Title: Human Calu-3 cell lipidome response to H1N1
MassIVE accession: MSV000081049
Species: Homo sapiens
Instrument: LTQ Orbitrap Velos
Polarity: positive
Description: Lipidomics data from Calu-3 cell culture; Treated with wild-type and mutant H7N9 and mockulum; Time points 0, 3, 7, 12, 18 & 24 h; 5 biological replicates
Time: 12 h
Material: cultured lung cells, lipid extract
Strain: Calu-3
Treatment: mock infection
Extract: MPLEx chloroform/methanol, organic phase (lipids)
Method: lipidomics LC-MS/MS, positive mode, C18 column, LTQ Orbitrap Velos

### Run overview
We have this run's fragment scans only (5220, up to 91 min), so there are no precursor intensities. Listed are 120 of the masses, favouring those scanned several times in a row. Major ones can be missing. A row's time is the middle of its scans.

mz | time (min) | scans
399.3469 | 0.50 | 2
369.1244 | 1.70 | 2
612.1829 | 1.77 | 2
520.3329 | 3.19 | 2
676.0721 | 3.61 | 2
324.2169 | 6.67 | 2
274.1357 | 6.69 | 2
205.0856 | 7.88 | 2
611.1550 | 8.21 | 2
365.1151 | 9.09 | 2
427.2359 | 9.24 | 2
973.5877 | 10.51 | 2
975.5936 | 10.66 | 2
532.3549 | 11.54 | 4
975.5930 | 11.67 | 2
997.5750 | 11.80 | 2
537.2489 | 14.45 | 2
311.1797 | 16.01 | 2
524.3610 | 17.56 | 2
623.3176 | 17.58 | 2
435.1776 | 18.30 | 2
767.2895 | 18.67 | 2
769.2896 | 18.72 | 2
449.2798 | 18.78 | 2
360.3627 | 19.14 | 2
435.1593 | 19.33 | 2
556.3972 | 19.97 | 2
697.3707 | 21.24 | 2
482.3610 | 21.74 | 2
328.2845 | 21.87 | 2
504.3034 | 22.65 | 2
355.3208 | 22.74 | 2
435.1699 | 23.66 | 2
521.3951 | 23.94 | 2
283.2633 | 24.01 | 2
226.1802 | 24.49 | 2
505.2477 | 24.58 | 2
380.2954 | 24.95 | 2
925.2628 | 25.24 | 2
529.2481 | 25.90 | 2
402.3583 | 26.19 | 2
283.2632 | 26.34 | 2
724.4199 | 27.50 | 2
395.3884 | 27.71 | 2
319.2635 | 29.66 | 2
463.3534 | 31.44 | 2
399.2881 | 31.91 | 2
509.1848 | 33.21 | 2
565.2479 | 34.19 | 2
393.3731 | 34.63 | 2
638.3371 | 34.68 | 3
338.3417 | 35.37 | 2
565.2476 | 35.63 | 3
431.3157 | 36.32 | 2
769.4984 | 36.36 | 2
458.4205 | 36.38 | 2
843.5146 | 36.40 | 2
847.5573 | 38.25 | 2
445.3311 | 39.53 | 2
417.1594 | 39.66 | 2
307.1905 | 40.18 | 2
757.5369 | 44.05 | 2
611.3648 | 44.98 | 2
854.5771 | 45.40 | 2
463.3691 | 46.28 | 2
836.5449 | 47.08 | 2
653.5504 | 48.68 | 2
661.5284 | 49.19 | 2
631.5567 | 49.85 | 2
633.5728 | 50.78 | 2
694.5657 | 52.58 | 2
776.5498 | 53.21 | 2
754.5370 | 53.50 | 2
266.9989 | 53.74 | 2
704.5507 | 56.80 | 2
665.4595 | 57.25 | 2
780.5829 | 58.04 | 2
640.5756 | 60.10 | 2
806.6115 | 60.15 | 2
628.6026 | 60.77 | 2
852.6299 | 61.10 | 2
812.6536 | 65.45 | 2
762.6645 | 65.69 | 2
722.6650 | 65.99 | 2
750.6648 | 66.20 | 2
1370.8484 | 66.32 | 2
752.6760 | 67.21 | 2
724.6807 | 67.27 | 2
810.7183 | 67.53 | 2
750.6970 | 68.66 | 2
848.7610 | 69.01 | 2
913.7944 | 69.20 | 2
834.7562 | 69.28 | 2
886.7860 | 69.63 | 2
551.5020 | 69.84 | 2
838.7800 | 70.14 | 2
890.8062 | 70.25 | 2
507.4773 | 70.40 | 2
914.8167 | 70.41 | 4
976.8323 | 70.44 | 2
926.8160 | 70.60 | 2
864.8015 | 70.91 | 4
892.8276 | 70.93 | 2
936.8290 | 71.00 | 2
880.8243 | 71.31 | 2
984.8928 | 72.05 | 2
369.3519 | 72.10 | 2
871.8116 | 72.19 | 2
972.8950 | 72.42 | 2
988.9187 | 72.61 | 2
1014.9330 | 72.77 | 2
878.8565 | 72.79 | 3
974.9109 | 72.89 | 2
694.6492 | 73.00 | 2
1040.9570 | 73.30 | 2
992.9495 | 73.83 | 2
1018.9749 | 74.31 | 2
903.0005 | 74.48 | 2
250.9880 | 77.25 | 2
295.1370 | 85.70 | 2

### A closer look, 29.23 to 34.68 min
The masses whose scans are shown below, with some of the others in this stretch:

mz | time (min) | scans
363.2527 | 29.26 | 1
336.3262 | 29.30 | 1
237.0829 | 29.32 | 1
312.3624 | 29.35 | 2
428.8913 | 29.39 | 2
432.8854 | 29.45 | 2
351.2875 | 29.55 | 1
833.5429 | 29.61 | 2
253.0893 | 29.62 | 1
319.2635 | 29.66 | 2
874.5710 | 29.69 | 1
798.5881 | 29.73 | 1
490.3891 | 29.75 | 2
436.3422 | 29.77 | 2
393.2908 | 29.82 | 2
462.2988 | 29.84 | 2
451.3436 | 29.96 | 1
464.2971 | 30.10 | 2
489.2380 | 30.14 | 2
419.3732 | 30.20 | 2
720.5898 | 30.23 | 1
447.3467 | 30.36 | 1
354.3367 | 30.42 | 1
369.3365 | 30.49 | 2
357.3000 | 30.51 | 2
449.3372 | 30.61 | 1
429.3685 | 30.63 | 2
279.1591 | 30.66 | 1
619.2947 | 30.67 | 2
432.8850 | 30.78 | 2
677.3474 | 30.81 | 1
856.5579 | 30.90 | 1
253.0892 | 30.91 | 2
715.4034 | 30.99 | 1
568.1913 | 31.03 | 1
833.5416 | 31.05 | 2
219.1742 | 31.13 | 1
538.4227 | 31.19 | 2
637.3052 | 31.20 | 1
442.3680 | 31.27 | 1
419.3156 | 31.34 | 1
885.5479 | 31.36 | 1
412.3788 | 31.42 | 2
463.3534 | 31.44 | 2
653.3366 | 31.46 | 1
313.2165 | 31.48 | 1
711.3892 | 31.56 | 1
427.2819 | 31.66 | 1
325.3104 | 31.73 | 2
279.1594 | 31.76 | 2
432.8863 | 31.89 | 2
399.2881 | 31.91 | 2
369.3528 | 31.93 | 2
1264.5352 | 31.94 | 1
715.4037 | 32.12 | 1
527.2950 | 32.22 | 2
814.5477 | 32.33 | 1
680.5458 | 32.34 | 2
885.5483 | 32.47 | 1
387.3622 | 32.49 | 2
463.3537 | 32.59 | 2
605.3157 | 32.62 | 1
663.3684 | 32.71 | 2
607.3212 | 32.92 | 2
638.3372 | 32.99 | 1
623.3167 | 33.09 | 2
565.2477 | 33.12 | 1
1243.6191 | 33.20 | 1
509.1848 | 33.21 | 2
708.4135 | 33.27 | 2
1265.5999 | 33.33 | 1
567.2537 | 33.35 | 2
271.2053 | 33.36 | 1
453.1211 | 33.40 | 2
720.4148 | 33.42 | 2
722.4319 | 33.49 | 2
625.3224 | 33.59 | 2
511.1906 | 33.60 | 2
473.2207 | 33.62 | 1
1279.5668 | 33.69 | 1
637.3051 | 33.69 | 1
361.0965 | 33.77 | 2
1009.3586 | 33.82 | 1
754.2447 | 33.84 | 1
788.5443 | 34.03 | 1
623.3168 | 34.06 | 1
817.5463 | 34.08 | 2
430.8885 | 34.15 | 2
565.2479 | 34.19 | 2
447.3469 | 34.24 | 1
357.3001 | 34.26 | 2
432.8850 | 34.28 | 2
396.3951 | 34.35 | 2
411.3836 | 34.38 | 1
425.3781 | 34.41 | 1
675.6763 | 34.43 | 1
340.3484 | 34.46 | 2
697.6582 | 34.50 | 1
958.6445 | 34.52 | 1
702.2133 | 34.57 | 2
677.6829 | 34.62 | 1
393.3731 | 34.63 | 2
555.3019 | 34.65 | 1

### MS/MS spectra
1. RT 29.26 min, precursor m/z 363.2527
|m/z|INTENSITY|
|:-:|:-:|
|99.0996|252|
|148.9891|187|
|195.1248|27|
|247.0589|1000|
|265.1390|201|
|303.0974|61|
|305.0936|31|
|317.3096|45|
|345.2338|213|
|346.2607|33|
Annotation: Composition C22H35O4+; not identified further. A better scan would help confirm this. Much of the strong signal is not assigned to this ion.

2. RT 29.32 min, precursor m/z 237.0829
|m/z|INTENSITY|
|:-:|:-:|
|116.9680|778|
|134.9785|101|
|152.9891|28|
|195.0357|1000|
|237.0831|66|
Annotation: Likely inorganic or metal-containing ion. Estimated probability 0.93.

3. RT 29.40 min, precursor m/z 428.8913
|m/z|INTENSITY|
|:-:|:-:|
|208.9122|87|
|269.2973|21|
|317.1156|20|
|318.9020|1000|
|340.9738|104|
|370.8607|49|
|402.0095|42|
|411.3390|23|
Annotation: Likely inorganic or metal-containing ion. Estimated probability 0.80.

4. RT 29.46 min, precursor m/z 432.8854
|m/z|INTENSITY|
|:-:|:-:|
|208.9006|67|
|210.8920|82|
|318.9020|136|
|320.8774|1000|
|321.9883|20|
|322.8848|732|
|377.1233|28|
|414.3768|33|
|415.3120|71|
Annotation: Likely inorganic or metal-containing ion. A better scan would help confirm this. Estimated probability 0.78.

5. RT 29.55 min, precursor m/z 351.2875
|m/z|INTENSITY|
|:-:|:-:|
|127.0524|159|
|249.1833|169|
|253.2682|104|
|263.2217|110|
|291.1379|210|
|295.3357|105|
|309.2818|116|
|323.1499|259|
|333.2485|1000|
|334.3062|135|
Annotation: Best ion formula, uncertain: C20H40NaO3+. A better scan would help confirm this.

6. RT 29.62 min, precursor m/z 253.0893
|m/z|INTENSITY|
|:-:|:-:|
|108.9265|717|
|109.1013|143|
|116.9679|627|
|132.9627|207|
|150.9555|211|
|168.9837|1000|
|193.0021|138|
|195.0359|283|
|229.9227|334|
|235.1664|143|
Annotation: Low-mass fragments fit 109.1013 C8H13+.

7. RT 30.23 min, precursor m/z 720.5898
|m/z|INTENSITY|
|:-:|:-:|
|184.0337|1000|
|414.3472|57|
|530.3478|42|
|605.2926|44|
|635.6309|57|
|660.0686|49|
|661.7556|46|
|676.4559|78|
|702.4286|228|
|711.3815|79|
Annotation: Best ion formula, uncertain: C40H83NO7P+. A better scan would help confirm this.

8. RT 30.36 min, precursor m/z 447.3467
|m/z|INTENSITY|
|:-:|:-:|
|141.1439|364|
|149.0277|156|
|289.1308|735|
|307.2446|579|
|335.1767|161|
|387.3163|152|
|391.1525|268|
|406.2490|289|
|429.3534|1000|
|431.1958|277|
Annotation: Best ion formula, uncertain: C28H47O4+. Much of the strong signal is not assigned to this ion.

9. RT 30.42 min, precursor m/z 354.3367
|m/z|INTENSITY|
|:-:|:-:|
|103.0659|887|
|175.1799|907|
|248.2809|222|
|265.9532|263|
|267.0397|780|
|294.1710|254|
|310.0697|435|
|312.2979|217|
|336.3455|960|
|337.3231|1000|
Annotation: Best ion formula, uncertain: C22H44NO2+.

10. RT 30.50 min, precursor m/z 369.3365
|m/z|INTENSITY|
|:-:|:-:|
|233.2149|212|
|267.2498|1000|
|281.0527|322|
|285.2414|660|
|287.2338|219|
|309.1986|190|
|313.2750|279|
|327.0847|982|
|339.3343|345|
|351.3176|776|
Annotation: Best ion formula, uncertain: C23H45O3+. Much of the strong signal is not assigned to this ion.

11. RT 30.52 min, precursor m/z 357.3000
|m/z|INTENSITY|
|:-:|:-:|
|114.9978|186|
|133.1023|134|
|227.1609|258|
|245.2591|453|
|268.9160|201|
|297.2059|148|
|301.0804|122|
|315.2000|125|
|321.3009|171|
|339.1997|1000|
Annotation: Best ion formula, uncertain: C21H41O4+. A better scan would help confirm this.

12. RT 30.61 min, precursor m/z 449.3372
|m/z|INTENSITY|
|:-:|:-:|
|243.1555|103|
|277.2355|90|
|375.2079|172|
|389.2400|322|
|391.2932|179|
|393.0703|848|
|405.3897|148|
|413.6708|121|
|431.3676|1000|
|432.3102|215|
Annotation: Best ion formula, uncertain: C26H45N2O4+.

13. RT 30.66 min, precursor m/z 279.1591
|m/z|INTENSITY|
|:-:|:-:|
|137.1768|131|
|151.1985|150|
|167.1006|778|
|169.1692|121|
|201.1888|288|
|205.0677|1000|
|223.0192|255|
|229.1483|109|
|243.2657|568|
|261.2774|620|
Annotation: Composition C16H23O4+; not identified further. A better scan would help confirm this. Much of the strong signal is not assigned to this ion.

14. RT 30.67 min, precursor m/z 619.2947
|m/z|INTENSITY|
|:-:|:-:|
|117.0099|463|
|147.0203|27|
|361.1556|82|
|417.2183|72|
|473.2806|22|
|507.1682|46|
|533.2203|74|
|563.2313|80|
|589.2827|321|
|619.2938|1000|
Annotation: Losses from the precursor: CH2O to 589.2827, C4H8 to 563.2313. Ranked ion formulas (unconfirmed): C33H49O7P2+, score 0.21.

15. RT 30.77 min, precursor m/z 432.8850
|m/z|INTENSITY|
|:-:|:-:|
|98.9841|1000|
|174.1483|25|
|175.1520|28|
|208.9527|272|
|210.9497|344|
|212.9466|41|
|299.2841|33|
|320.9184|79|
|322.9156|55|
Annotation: Likely inorganic or metal-containing ion. Estimated probability 0.80.

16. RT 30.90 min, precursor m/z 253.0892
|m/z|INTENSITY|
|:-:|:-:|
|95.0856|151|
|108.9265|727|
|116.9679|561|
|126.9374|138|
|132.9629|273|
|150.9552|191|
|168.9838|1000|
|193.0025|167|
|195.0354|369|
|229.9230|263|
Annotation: Low-mass fragments fit 95.0856 C7H11+.

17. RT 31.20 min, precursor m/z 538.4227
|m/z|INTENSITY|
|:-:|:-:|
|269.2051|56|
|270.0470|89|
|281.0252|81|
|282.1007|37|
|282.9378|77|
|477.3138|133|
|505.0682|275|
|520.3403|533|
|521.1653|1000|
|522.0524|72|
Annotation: Composition C28H61NO6P+; not identified further. A better scan would help confirm this. Much of the strong signal is not assigned to this ion.

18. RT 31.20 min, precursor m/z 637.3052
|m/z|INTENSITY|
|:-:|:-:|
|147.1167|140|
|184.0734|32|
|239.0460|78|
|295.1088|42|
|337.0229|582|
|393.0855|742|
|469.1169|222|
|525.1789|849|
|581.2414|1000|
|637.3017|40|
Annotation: Best ion formula, uncertain: C33H51O8P2+. Estimated probability 0.58.
Fragment ions: 637.3017 C33H51O8P2+ precursor; 581.2414 C29H43O8P2+ (C4H8 lost); 525.1789 C25H35O8P2+ (C8H16 lost); 469.1169 C21H27O8P2+ (C12H24 lost); 393.0855 C15H23O8P2+; 337.0229 C11H15O8P2+; 295.1088 C15H20O4P+; 239.0460 C11H12O4P+; 147.1167 C11H15+
Possible structures for C33H50O8P2 [M+H]+ (probability): CC(C)(C)c1ccc(OP2(=O)OCC3(CO2)COP(=O)(Oc2ccc(C(C)(C)C)cc2C(C)(C)C)OC3)c(C(C)(C)C)c1 0.28; other 0.72

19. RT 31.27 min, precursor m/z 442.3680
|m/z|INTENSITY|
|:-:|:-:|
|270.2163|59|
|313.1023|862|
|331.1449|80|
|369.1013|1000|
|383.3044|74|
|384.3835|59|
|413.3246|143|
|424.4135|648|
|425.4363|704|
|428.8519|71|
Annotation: Best ion formula, uncertain: C29H48NO2+. A better scan would help confirm this. Much of the strong signal is not assigned to this ion.

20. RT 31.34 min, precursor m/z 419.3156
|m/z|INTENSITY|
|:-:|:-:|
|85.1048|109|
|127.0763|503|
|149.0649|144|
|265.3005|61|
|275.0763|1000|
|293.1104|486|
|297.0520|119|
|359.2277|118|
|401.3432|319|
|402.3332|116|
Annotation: Composition C26H43O4+; not identified further. A better scan would help confirm this. Much of the strong signal is not assigned to this ion.

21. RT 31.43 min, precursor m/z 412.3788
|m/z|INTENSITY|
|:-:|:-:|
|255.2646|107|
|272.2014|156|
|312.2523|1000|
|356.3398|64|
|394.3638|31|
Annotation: Best ion formula, uncertain: C25H50NO3+. Estimated probability 0.86.
Fragment ions: 312.2523 C18H34NO3+ (C7H16 lost)

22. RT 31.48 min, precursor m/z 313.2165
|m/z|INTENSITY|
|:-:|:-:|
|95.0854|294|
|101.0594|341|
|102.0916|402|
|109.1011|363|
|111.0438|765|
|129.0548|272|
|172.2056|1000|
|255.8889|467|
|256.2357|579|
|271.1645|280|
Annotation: Best ion formula, uncertain: C21H29O2+. A better scan would help confirm this.

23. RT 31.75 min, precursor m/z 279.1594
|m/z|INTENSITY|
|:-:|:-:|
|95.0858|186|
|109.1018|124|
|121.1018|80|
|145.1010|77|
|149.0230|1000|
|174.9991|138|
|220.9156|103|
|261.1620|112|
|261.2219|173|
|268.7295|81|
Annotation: Likely formula C16H22O4 ([M+H]+, ion C16H23O4+). Estimated probability 0.93. Class: Benzene and substituted derivatives. A better scan would help confirm this.
Fragment ions: 149.0230 C8H5O3+ (C8H18O lost); 145.1010 C11H13+ (C5H10O4 lost); 121.1018 C9H13+ (C7H10O4 lost); 109.1018 C8H13+ (C8H10O4 lost); 95.0858 C7H11+ (C9H12O4 lost)

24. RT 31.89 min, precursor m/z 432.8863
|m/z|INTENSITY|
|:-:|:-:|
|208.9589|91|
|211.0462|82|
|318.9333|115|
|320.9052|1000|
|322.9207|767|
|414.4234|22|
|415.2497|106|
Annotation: Likely inorganic or metal-containing ion. Estimated probability 0.80.

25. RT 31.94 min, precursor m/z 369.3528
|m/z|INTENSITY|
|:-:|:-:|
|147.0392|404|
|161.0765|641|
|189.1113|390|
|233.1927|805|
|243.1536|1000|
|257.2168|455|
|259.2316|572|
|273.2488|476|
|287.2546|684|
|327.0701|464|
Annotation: Best ion formula, uncertain: C27H45+. A better scan would help confirm this. Much of the strong signal is not assigned to this ion.

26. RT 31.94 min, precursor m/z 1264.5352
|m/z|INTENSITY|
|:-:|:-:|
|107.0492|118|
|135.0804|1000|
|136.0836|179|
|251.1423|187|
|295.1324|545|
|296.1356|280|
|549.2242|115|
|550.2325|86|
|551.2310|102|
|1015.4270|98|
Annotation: Low-mass fragments fit 135.0804 C9H11O+, 107.0492 C7H7O+.

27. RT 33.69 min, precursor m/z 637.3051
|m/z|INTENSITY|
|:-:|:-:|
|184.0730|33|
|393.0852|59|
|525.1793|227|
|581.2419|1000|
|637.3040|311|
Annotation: Losses from the precursor: C4H8 to 581.2419. Ranked ion formulas (unconfirmed): C33H49O10S+, score 0.38.

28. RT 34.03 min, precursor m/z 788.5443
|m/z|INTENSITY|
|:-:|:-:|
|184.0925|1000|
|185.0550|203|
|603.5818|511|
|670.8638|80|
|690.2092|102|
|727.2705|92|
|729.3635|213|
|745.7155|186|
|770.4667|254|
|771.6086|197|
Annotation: Best ion formula, uncertain: C42H79NO10P+. Much of the strong signal is not assigned to this ion.

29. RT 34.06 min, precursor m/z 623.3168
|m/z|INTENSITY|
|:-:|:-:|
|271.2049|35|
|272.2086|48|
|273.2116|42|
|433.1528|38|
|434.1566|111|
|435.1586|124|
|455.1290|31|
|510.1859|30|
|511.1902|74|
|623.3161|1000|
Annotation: Best ion formula, uncertain: C33H51O7P2+. The selected precursor is its M+2 isotope peak.

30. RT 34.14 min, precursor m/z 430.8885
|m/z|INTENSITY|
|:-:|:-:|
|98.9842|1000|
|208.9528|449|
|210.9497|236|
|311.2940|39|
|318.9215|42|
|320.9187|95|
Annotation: Likely inorganic or metal-containing ion. Estimated probability 0.80.

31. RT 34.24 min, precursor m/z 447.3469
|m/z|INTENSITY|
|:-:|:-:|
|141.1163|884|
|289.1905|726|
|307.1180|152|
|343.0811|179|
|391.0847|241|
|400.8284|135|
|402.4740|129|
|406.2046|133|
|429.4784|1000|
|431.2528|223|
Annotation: Best ion formula, uncertain: C28H47O4+. Much of the strong signal is not assigned to this ion.

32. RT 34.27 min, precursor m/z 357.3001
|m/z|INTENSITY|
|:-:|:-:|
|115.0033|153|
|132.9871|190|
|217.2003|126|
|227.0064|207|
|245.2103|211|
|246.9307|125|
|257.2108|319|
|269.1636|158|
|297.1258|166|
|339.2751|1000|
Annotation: Best ion formula, uncertain: C21H41O4+.

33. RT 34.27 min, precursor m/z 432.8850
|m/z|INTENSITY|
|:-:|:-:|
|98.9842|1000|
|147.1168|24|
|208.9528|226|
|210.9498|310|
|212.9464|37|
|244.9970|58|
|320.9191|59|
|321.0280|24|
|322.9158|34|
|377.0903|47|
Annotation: Likely inorganic or metal-containing ion. Estimated probability 0.80.

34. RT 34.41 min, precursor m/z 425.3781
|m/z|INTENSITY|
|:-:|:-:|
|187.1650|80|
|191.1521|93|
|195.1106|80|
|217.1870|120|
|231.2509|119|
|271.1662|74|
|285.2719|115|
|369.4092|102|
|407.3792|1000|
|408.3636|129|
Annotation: Best ion formula, uncertain: C30H49O+. A better scan would help confirm this. Much of the strong signal is not assigned to this ion.

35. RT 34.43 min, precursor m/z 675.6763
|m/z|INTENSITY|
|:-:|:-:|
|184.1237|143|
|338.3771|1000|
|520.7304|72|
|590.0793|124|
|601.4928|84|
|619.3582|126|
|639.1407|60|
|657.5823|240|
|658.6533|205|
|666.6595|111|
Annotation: Best ion formula, uncertain: C44H87N2O2+. Estimated probability 0.57.
Fragment ions: 338.3771 C23H48N+; 184.1237 C14H16+•

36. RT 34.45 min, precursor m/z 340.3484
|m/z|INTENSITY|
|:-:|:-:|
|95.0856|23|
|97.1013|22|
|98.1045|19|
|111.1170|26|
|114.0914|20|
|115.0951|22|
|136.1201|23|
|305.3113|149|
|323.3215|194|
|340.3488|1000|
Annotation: Losses from the precursor: NH3 to 323.3215, H2O + NH3 to 305.3113. Low-mass fragments fit 114.0914 C6H12NO+, 111.1170 C8H15+, 97.1013 C7H13+, 95.0856 C7H11+.

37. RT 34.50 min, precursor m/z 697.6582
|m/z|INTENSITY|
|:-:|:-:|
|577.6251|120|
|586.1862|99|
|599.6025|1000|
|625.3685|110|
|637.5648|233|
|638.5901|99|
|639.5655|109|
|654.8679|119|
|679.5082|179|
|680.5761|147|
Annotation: Best ion formula, uncertain: C44H86N2NaO2+. This ion alone may not settle the call.

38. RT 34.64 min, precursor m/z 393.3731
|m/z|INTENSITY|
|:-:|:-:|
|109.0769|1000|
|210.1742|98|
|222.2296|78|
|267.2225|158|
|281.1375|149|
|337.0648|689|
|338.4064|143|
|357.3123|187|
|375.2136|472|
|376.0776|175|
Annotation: Best ion formula, uncertain: C26H49O2+. A better scan would help confirm this.

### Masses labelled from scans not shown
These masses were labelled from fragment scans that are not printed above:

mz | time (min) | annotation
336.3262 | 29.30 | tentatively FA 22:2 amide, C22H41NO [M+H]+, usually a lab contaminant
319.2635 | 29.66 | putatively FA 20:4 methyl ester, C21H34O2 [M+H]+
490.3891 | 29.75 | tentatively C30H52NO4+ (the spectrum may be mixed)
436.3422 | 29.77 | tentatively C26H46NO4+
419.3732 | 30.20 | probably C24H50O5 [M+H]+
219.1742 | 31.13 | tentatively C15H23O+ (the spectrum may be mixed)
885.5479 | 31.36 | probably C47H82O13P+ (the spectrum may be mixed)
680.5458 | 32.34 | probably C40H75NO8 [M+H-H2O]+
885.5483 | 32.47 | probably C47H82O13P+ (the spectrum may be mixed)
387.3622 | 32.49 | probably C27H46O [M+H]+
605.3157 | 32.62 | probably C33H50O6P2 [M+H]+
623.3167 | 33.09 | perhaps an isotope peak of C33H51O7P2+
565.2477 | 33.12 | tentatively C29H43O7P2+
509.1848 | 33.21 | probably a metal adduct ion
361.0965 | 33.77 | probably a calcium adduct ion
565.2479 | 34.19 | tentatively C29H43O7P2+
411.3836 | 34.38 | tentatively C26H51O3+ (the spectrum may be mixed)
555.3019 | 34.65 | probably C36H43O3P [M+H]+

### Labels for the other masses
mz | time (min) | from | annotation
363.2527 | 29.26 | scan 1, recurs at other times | probably C22H35O4+ (the spectrum may be mixed) (perhaps background, or a peak's tail)
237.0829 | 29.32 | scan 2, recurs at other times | probably an inorganic or metal-containing ion (perhaps background, or a peak's tail)
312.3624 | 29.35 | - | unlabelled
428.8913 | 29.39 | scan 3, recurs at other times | probably an inorganic or metal-containing ion (perhaps background, or a peak's tail)
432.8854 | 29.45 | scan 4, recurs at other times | probably an inorganic or metal-containing ion (perhaps background, or a peak's tail)
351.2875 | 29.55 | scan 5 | tentatively C20H40NaO3+
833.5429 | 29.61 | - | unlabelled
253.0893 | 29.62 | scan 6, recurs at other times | unlabelled (perhaps background, or a peak's tail)
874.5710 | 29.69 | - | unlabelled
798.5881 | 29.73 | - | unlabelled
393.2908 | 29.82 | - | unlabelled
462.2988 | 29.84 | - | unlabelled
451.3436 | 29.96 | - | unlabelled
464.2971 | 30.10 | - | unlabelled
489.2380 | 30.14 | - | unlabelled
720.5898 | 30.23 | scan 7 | tentatively C40H83NO7P+
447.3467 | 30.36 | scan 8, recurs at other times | tentatively C28H47O4+ (the spectrum may be mixed) (perhaps background, or a peak's tail)
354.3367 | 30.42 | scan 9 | tentatively C22H44NO2+
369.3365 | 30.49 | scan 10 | tentatively C23H45O3+ (the spectrum may be mixed)
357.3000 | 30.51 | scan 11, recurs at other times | tentatively C21H41O4+ (perhaps background, or a peak's tail)
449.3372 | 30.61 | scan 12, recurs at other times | tentatively C26H45N2O4+ (perhaps background, or a peak's tail)
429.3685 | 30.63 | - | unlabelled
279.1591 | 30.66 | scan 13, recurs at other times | probably C16H23O4+ (the spectrum may be mixed) (perhaps background, or a peak's tail)
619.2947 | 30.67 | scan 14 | unlabelled
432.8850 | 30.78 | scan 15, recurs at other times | probably an inorganic or metal-containing ion (perhaps background, or a peak's tail)
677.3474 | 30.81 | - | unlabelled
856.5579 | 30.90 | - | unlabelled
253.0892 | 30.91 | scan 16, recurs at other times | unlabelled (perhaps background, or a peak's tail)
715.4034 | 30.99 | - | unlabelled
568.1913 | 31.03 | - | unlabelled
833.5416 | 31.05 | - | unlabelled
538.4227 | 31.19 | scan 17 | probably C28H61NO6P+ (the spectrum may be mixed)
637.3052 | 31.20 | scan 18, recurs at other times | tentatively C33H51O8P2+ (perhaps background, or a peak's tail)
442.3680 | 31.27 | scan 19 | tentatively C29H48NO2+ (the spectrum may be mixed)
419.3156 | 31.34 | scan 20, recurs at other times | probably C26H43O4+ (the spectrum may be mixed) (perhaps background, or a peak's tail)
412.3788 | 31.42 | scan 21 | tentatively C25H50NO3+
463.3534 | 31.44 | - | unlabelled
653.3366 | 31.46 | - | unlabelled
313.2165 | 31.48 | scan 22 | tentatively C21H29O2+
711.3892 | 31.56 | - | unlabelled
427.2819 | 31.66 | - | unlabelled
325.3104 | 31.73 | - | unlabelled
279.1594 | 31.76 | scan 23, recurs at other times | probably C16H22O4 [M+H]+ (perhaps background, or a peak's tail)
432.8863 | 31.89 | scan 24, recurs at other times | probably an inorganic or metal-containing ion (perhaps background, or a peak's tail)
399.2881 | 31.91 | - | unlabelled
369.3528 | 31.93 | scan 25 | tentatively C27H45+ (the spectrum may be mixed)
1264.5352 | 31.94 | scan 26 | unlabelled
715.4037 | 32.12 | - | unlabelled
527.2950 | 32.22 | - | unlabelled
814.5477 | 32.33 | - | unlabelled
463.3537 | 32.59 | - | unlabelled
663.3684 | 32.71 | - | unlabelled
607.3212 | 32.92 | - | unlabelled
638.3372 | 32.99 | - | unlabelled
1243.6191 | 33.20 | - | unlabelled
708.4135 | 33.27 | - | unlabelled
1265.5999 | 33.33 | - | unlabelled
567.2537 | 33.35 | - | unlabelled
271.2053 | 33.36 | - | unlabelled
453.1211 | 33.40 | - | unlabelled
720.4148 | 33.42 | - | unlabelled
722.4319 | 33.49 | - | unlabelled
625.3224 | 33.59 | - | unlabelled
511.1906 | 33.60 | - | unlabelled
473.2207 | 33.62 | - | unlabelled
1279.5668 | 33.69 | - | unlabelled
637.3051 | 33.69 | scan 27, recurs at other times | unlabelled (perhaps background, or a peak's tail)
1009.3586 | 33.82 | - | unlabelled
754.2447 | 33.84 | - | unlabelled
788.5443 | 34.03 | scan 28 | tentatively C42H79NO10P+ (the spectrum may be mixed)
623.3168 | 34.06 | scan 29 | perhaps an isotope peak of C33H51O7P2+
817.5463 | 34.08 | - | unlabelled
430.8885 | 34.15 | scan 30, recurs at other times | probably an inorganic or metal-containing ion (perhaps background, or a peak's tail)
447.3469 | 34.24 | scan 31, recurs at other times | tentatively C28H47O4+ (the spectrum may be mixed) (perhaps background, or a peak's tail)
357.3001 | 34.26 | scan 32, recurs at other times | tentatively C21H41O4+ (perhaps background, or a peak's tail)
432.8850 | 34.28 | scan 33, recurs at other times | probably an inorganic or metal-containing ion (perhaps background, or a peak's tail)
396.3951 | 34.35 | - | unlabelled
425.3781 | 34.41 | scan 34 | tentatively C30H49O+ (the spectrum may be mixed)
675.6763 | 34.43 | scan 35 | tentatively C44H87N2O2+
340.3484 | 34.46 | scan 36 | unlabelled
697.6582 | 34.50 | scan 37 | tentatively C44H86N2NaO2+
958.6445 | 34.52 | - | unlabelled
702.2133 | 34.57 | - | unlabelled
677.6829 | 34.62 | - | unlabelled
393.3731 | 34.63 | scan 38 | tentatively C26H49O2+